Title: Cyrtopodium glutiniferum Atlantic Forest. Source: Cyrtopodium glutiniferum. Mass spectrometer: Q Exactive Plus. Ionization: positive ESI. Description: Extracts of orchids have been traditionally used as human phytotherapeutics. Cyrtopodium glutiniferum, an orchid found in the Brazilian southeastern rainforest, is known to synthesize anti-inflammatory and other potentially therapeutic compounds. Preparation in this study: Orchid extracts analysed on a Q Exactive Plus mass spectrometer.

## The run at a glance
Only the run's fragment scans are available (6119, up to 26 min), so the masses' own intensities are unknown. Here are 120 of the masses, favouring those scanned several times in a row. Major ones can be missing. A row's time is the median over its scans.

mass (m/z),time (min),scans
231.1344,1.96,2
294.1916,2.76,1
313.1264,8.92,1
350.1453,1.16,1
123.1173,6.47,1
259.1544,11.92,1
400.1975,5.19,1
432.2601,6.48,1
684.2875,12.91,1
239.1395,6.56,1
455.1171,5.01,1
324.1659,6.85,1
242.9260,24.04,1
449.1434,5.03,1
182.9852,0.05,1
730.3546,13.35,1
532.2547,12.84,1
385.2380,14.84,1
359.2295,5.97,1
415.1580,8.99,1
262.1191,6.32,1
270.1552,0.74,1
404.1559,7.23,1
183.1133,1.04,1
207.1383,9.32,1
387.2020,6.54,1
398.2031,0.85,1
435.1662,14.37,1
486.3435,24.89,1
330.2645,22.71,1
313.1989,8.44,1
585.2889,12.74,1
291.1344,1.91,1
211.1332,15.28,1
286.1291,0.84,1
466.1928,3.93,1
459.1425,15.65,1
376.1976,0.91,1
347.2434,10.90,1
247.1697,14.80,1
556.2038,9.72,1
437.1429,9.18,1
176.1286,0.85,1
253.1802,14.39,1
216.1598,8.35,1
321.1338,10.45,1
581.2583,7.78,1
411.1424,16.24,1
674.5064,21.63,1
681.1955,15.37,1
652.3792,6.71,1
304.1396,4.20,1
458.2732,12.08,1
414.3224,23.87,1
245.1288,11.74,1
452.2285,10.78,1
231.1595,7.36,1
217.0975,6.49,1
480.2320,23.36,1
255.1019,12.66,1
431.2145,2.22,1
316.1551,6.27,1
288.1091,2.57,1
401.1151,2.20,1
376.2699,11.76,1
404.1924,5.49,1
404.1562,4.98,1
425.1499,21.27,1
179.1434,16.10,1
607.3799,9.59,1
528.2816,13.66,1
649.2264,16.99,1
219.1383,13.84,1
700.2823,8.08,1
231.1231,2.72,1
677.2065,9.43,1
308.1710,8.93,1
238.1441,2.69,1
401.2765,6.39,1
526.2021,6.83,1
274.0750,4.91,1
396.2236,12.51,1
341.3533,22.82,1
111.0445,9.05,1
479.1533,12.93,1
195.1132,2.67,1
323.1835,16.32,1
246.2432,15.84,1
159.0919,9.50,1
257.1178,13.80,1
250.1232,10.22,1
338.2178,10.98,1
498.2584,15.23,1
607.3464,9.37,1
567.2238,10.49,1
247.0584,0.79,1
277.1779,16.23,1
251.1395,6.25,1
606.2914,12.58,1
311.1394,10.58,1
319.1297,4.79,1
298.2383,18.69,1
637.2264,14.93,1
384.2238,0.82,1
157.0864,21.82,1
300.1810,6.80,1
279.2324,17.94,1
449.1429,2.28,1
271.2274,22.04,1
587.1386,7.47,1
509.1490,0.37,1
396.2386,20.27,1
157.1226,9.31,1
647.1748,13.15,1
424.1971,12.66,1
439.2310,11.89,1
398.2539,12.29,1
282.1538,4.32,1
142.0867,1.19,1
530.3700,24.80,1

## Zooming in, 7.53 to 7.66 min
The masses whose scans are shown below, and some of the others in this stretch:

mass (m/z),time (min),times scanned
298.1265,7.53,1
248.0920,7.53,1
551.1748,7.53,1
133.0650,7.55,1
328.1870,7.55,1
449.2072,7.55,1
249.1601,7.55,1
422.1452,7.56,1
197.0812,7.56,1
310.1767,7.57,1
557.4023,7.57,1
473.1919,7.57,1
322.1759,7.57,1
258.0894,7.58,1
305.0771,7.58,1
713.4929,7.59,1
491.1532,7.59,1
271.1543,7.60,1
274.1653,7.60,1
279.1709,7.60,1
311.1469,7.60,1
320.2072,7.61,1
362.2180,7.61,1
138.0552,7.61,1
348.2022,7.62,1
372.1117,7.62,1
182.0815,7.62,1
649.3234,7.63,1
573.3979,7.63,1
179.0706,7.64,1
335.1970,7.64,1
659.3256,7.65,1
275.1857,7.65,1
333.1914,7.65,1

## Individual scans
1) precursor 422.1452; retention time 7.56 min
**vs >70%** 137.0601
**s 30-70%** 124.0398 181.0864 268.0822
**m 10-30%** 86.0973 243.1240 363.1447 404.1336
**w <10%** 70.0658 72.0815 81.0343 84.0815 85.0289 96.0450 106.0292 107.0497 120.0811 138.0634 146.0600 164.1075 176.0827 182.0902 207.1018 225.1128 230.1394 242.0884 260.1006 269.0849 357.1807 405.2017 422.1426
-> Ion C20H24NO9+; neutral C20H23NO9, RDBE 10; structure open.
Assigned peaks: 70.0658: C4H8N+; 81.0343: C5H5O+; 86.0973: C5H12N+; 106.0292: C6H4NO+; 107.0497: C7H7O+; 124.0398: C6H6NO2+; 137.0601: C8H9O2+; 164.1075: C10H14NO+; 181.0864: C10H13O3+; 207.1018: C12H15O3+; 225.1128: C12H17O4+ loss of C8H7NO5; 243.1240: C12H19O5+ loss of C8H5NO4; 268.0822: C12H14NO6+ loss of C8H10O3; 363.1447: C19H23O7+ loss of CHNO2; 422.1426: precursor

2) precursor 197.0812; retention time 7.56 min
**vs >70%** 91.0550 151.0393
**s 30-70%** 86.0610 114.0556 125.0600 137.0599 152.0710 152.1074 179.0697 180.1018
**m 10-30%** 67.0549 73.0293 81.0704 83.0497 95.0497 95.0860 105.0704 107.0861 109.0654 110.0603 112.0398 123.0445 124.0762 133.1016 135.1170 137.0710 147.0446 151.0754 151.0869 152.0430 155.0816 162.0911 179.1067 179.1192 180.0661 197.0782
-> C10H13O4+; most likely C10H12O4 as [M+H]+. No structure assigned.
Assigned peaks: 67.0549: C5H7+ loss of C5H6O4; 73.0293: C3H5O2+ loss of C7H8O2; 81.0704: C6H9+ loss of C4H4O4; 83.0497: C5H7O+ loss of C5H6O3; 91.0550: C7H7+ loss of C3H6O4; 95.0497: C6H7O+ loss of C4H6O3; 95.0860: C7H11+ loss of C3H2O4; 105.0704: C8H9+ loss of C2H4O4; 107.0861: C8H11+ loss of C2H2O4; 109.0654: C7H9O+ loss of C3H4O3; 123.0445: C7H7O2+ loss of C3H6O2; 125.0600: C7H9O2+ loss of C3H4O2; 137.0599: C8H9O2+ loss of C2H4O2; 147.0446: C9H7O2+; 151.0393: C8H7O3+ loss of C2H6O; 151.0754: C9H11O2+ loss of CH2O2

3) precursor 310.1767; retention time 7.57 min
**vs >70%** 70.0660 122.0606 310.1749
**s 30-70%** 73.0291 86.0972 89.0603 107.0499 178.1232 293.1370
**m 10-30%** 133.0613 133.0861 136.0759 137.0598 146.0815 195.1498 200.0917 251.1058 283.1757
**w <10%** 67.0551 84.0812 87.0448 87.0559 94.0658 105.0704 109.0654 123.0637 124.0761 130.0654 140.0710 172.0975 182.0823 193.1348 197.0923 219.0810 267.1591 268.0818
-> Low-mass fragments fit 172.0975 C8H14NO3+, 146.0815 C6H12NO3+, 140.0710 C7H10NO2+, 130.0654 C9H8N+, 124.0761 C7H10NO+, 122.0606 C7H8NO+, 109.0654 C7H9O+, 107.0499 C7H7O+, 105.0704 C8H9+, 94.0658 C6H8N+, 89.0603 C4H9O2+, 87.0559 C3H7N2O+, 87.0448 C4H7O2+, 86.0972 C5H12N+, 84.0812 C5H10N+, 73.0291 C3H5O2+, 70.0660 C4H8N+. Commonly read as 89.0603 (polyethylene glycol unit), 86.0972 (leucine or isoleucine immonium), 70.0660 (proline immonium), though other structures fit.

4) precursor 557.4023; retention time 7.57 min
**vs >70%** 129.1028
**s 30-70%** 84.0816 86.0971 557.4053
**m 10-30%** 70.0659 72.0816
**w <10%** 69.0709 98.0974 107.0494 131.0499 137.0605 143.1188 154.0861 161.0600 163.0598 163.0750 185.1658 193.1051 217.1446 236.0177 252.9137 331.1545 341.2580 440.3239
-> C27H53N6O6+; most likely C27H52N6O6 as [M+H]+. No structure assigned.
Assigned peaks: 70.0659: C4H8N+; 72.0816: C4H10N+; 84.0816: C5H10N+; 86.0971: C5H12N+; 107.0494: C7H7O+; 129.1028: C6H13N2O+; 137.0605: C8H9O2+; 161.0600: C10H9O2+; 185.1658: C10H21N2O+; 557.4053: precursor

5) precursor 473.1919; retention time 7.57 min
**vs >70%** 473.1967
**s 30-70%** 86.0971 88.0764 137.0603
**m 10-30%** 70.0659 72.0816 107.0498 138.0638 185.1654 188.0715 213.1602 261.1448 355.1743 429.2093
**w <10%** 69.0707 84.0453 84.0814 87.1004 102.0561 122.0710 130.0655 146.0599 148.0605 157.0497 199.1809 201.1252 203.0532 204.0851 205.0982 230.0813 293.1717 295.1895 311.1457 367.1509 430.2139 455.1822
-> C24H29N2O8+; most likely C24H28N2O8 as [M+H]+. No structure assigned. A better scan would help confirm this.
Assigned peaks: 70.0659: C4H8N+; 72.0816: C4H10N+; 84.0814: C5H10N+; 86.0971: C5H12N+; 88.0764: C4H10NO+; 107.0498: C7H7O+; 130.0655: C9H8N+; 137.0603: C8H9O2+; 146.0599: C9H8NO+; 148.0605: C5H10NO4+; 185.1654: C10H21N2O+; 188.0715: C11H10NO2+; 205.0982: C11H13N2O2+; 213.1602: C11H21N2O2+; 367.1509: C17H23N2O7+ loss of C7H6O; 473.1967: precursor

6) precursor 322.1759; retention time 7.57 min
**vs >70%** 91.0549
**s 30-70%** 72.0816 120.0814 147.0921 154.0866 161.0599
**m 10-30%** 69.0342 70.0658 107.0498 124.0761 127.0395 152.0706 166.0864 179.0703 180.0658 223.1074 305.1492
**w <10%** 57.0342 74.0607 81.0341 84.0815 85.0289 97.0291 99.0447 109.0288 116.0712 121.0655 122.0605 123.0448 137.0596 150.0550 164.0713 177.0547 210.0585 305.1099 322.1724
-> Low-mass fragments fit 147.0921 C9H11N2+, 127.0395 C6H7O3+, 124.0761 C7H10NO+, 123.0448 C7H7O2+, 122.0605 C7H8NO+, 121.0655 C8H9O+, 120.0814 C8H10N+, 116.0712 C5H10NO2+, 109.0288 C6H5O2+, 107.0498 C7H7O+, 99.0447 C5H7O2+, 97.0291 C5H5O2+, 91.0549 C7H7+, 85.0289 C4H5O2+, 84.0815 C5H10N+, 81.0341 C5H5O+, 74.0607 C3H8NO+, 72.0816 C4H10N+, 70.0658 C4H8N+, 69.0342 C4H5O+, 57.0342 C3H5O+. Commonly read as 120.0814 (phenylalanine immonium), 91.0549 (benzyl or tropylium), 70.0658 (proline immonium), though other structures fit.

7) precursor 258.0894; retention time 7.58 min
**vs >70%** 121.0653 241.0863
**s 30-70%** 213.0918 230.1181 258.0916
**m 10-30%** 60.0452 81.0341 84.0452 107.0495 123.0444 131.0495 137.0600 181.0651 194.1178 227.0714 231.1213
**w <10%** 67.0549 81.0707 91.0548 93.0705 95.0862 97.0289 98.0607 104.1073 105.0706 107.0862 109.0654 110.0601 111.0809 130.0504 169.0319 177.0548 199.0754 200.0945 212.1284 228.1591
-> Low-mass fragments fit 131.0495 C9H7O+, 130.0504 C5H8NO3+, 123.0444 C7H7O2+, 121.0653 C8H9O+, 111.0809 C7H11O+, 109.0654 C7H9O+, 107.0862 C8H11+, 107.0495 C7H7O+, 105.0706 C8H9+, 104.1073 C5H14NO+, 98.0607 C5H8NO+, 97.0289 C5H5O2+, 95.0862 C7H11+, 93.0705 C7H9+, 91.0548 C7H7+, 84.0452 C4H6NO+, 81.0707 C6H9+, 81.0341 C5H5O+, 67.0549 C5H7+. Commonly read as 84.0452 (glutamate or glutamine fragment), though other structures fit.

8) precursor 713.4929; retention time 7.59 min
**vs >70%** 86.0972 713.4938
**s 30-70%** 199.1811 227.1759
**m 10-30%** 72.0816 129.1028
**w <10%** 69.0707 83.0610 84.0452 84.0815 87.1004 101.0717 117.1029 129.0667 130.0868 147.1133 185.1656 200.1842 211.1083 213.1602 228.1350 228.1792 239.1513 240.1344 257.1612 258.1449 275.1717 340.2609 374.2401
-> Ion formula C34H65N8O8+; adduct and structure open. Class: Carboxylic acids and derivatives.
Assigned peaks: 72.0816: C4H10N+; 84.0815: C5H10N+; 86.0972: C5H12N+; 101.0717: C4H9N2O+; 117.1029: C5H13N2O+; 129.1028: C6H13N2O+; 130.0868: C6H12NO2+; 147.1133: C6H15N2O2+; 185.1656: C10H21N2O+; 199.1811: C11H23N2O+; 227.1759: C12H23N2O2+; 228.1350: C10H18N3O3+; 713.4938: precursor

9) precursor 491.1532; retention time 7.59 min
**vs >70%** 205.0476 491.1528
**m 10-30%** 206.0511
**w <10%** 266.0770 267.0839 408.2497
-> C22H28NaO11+; most likely C22H28O11 as [M+Na]+. No structure assigned.
Assigned peaks: 205.0476: C9H10NaO4+; 491.1528: precursor
Chance of each structure for C22H28O11 [M+Na]+: COc1cc(C(=O)C(CO)Oc2c(OC)cc(C(O)C(O)CO)cc2OC)cc(OC)c1O (in silico) 0.19; other 0.81

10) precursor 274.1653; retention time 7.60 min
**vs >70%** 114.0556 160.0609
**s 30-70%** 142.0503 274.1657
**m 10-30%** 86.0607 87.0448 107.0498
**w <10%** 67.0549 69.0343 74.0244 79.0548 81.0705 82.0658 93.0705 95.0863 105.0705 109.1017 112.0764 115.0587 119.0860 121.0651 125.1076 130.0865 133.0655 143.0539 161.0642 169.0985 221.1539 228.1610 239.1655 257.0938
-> C13H24NO5+; most likely C13H23NO5 as [M+H]+. No structure assigned. Class: Carboxylic acids and derivatives.
Assigned peaks: 67.0549: C5H7+; 81.0705: C6H9+ loss of C7H15NO5; 82.0658: C5H8N+ loss of C8H16O5; 86.0607: C4H8NO+ loss of C9H16O4; 87.0448: C4H7O2+ loss of C9H17NO3; 93.0705: C7H9+ loss of C6H15NO5; 95.0863: C7H11+ loss of C6H13NO5; 105.0705: C8H9+; 107.0498: C7H7O+; 112.0764: C6H10NO+ loss of C7H14O4; 114.0556: C5H8NO2+ loss of C8H16O3; 133.0655: C9H9O+; 142.0503: C6H8NO3+ loss of C7H16O2; 160.0609: C6H10NO4+ loss of C7H14O; 274.1657: precursor
Chance of each structure for C13H23NO5 [M+H]+: CCCCCC(=O)CC(NCCCC(=O)O)C(=O)O (in silico) 0.21; other 0.79

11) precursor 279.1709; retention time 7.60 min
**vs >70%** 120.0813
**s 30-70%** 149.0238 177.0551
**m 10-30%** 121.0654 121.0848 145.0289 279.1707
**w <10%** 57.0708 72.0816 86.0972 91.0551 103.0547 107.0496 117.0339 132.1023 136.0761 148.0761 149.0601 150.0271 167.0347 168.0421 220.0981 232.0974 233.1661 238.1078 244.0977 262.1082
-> Tentatively Phenylalanylisoleucine, CCC(C)C(NC(=O)C(N)Cc1ccccc1)C(=O)O or a related isomer (C15H22N2O3, [M+H]+). Class: Carboxylic acids and derivatives.
Assigned peaks: 57.0708: C4H9+; 86.0972: C5H12N+ loss of C10H11NO3; 91.0551: C7H7+ loss of C8H16N2O3; 120.0813: C8H10N+ loss of C7H13NO3; 121.0654: C8H9O+ loss of C7H14N2O2; 132.1023: C6H14NO2+ loss of C9H9NO; 136.0761: C8H10NO+ loss of C7H13NO2; 145.0289: C9H5O2+; 149.0238: C8H5O3+ loss of C7H18N2; 177.0551: C10H9O3+ loss of C5H14N2; 233.1661: C14H21N2O+ loss of CH2O2; 279.1707: precursor
Chance of each structure for C15H22N2O3 [M+H]+: Phenylalanylisoleucine, CCC(C)C(NC(=O)C(N)Cc1ccccc1)C(=O)O 0.27; H-Phe-Leu-OH, CC(C)CC(NC(=O)C(N)Cc1ccccc1)C(=O)O 0.16; other 0.57

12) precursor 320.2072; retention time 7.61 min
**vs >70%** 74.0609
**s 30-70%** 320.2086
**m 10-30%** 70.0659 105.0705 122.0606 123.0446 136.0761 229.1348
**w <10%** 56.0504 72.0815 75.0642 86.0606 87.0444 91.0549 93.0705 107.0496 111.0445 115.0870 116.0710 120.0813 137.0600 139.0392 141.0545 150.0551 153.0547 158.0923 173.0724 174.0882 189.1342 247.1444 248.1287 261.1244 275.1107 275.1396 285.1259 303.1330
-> Formula only (level 4): C15H29NO6, [M+H]+.
Assigned peaks: 70.0659: C4H8N+; 74.0609: C3H8NO+; 86.0606: C4H8NO+; 91.0549: C7H7+; 105.0705: C8H9+; 107.0496: C7H7O+; 111.0445: C6H7O2+; 116.0710: C5H10NO2+; 120.0813: C8H10N+; 122.0606: C7H8NO+; 123.0446: C7H7O2+; 136.0761: C8H10NO+; 139.0392: C7H7O3+; 150.0551: C8H8NO2+; 320.2086: precursor

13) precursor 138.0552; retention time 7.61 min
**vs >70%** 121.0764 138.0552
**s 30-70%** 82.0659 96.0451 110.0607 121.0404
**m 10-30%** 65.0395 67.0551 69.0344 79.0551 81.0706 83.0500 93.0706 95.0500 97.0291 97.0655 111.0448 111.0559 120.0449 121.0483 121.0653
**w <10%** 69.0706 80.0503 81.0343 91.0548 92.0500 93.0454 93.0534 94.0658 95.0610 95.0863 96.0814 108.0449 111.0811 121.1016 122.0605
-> Ion formula probably C7H8NO2+.
Assigned peaks: 65.0395: C5H5+ loss of C2H3NO2; 67.0551: C5H7+ loss of C2HNO2; 69.0344: C4H5O+ loss of C3H3NO; 79.0551: C6H7+ loss of CHNO2; 80.0503: C5H6N+ loss of C2H2O2; 81.0343: C5H5O+ loss of C2H3NO; 82.0659: C5H8N+ loss of C2O2; 83.0500: C5H7O+ loss of C2HNO; 92.0500: C6H6N+ loss of CH2O2; 94.0658: C6H8N+ loss of CO2; 95.0500: C6H7O+ loss of HNCO; 96.0451: C5H6NO+ loss of C2H2O; 97.0291: C5H5O2+ loss of C2H3N; 108.0449: C6H6NO+ loss of CH2O; 110.0607: C6H8NO+ loss of CO; 111.0448: C6H7O2+ loss of HCN; 120.0449: C7H6NO+ loss of H2O; 138.0552: precursor

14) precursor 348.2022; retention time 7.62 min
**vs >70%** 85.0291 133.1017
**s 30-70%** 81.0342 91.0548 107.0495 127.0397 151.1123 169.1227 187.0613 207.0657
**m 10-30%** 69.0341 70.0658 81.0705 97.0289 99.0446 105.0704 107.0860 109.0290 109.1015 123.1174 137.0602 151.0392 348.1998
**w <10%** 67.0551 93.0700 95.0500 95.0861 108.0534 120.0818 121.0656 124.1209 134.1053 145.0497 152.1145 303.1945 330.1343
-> Ion formula C16H30NO7+; adduct and structure open. Class: Prenol lipids.
Assigned peaks: 67.0551: C5H7+; 69.0341: C4H5O+; 81.0342: C5H5O+; 81.0705: C6H9+; 85.0291: C4H5O2+; 91.0548: C7H7+; 93.0700: C7H9+; 95.0500: C6H7O+; 95.0861: C7H11+; 97.0289: C5H5O2+; 99.0446: C5H7O2+; 105.0704: C8H9+; 107.0495: C7H7O+; 107.0860: C8H11+; 109.0290: C6H5O2+; 109.1015: C8H13+; 121.0656: C8H9O+; 123.1174: C9H15+; 127.0397: C6H7O3+; 133.1017: C10H13+; 137.0602: C8H9O2+; 145.0497: C6H9O4+; 151.0392: C8H7O3+; 151.1123: C10H15O+ loss of C6H15NO6; 169.1227: C10H17O2+ loss of C6H13NO5; 187.0613: C8H11O5+ loss of C8H19NO2; 348.1998: precursor

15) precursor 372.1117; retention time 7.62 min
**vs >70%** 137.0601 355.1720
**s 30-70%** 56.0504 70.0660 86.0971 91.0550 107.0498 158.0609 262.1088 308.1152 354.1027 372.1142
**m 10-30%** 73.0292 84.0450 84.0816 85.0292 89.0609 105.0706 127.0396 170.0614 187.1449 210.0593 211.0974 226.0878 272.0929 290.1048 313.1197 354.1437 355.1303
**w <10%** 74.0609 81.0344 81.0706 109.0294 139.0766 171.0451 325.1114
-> Neutral losses: H2O to 354.1027, C6H10O5 to 210.0593. Low-mass fragments fit 139.0766 C8H11O2+, 127.0396 C6H7O3+, 109.0294 C6H5O2+, 107.0498 C7H7O+, 105.0706 C8H9+, 91.0550 C7H7+, 86.0971 C5H12N+, 85.0292 C4H5O2+, 84.0816 C5H10N+, 84.0450 C4H6NO+, 81.0706 C6H9+, 81.0344 C5H5O+, 74.0609 C3H8NO+, 73.0292 C3H5O2+, 70.0660 C4H8N+. Commonly read as 91.0550 (benzyl or tropylium), 86.0971 (leucine or isoleucine immonium), 70.0660 (proline immonium), though other structures fit.

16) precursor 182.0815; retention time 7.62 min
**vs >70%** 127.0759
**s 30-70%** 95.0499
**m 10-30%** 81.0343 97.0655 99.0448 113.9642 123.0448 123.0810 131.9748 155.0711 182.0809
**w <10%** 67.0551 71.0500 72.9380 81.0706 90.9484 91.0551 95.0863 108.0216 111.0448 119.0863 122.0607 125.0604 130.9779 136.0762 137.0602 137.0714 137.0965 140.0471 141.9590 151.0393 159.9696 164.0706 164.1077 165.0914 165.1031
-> Ion formula C9H12NO3+; adduct and structure open.
Assigned peaks: 67.0551: C5H7+ loss of C4H5NO3; 71.0500: C4H7O+ loss of C5H5NO2; 81.0343: C5H5O+ loss of C4H7NO2; 81.0706: C6H9+ loss of C3H3NO3; 95.0499: C6H7O+ loss of C3H5NO2; 95.0863: C7H11+ loss of C2HNO3; 97.0655: C6H9O+ loss of C3H3NO2; 99.0448: C5H7O2+ loss of C4H5NO; 111.0448: C6H7O2+ loss of C3H5NO; 123.0448: C7H7O2+ loss of C2H5NO; 123.0810: C8H11O+ loss of CHNO2; 125.0604: C7H9O2+ loss of C2H3NO; 127.0759: C7H11O2+ loss of C2HNO; 136.0762: C8H10NO+ loss of CH2O2; 155.0711: C8H11O3+ loss of HCN; 164.0706: C9H10NO2+ loss of H2O; 182.0809: precursor

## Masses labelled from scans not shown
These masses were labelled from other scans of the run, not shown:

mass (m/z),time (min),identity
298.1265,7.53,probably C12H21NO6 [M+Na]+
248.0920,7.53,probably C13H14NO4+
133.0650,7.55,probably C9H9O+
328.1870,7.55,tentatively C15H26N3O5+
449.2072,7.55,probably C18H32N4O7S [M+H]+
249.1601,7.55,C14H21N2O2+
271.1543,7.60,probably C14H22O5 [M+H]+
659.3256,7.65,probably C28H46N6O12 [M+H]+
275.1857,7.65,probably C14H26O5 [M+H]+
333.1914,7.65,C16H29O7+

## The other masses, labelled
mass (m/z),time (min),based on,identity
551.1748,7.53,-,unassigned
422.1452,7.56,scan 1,C20H24NO9+
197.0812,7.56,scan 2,probably C10H12O4 [M+H]+
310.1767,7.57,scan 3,unassigned
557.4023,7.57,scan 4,probably C27H52N6O6 [M+H]+
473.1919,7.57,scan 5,probably C24H28N2O8 [M+H]+
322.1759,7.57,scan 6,unassigned
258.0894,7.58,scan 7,unassigned
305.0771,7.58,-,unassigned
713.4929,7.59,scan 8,C34H65N8O8+
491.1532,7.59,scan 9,probably C22H28O11 [M+Na]+
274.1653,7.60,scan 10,probably C13H23NO5 [M+H]+
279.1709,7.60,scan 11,"tentatively Phenylalanylisoleucine or an isomer, C15H22N2O3 [M+H]+"
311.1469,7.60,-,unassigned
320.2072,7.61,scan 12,probably C15H29NO6 [M+H]+
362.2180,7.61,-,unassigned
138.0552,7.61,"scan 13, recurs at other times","tentatively C7H8NO2+ (perhaps background, or a peak's tail)"
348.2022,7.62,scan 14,C16H30NO7+
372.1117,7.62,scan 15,unassigned
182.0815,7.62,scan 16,C9H12NO3+
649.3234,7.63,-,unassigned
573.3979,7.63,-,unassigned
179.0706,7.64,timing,probably [M+H-H2O]+ of the molecule that gives 197.0812 (C10H12O4)
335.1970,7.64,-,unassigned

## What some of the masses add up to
- At 7.56 min, 2 masses probably come from one molecule, C10H12O4: 197.0812 [M+H]+ and 179.0706 [M+H-H2O]+.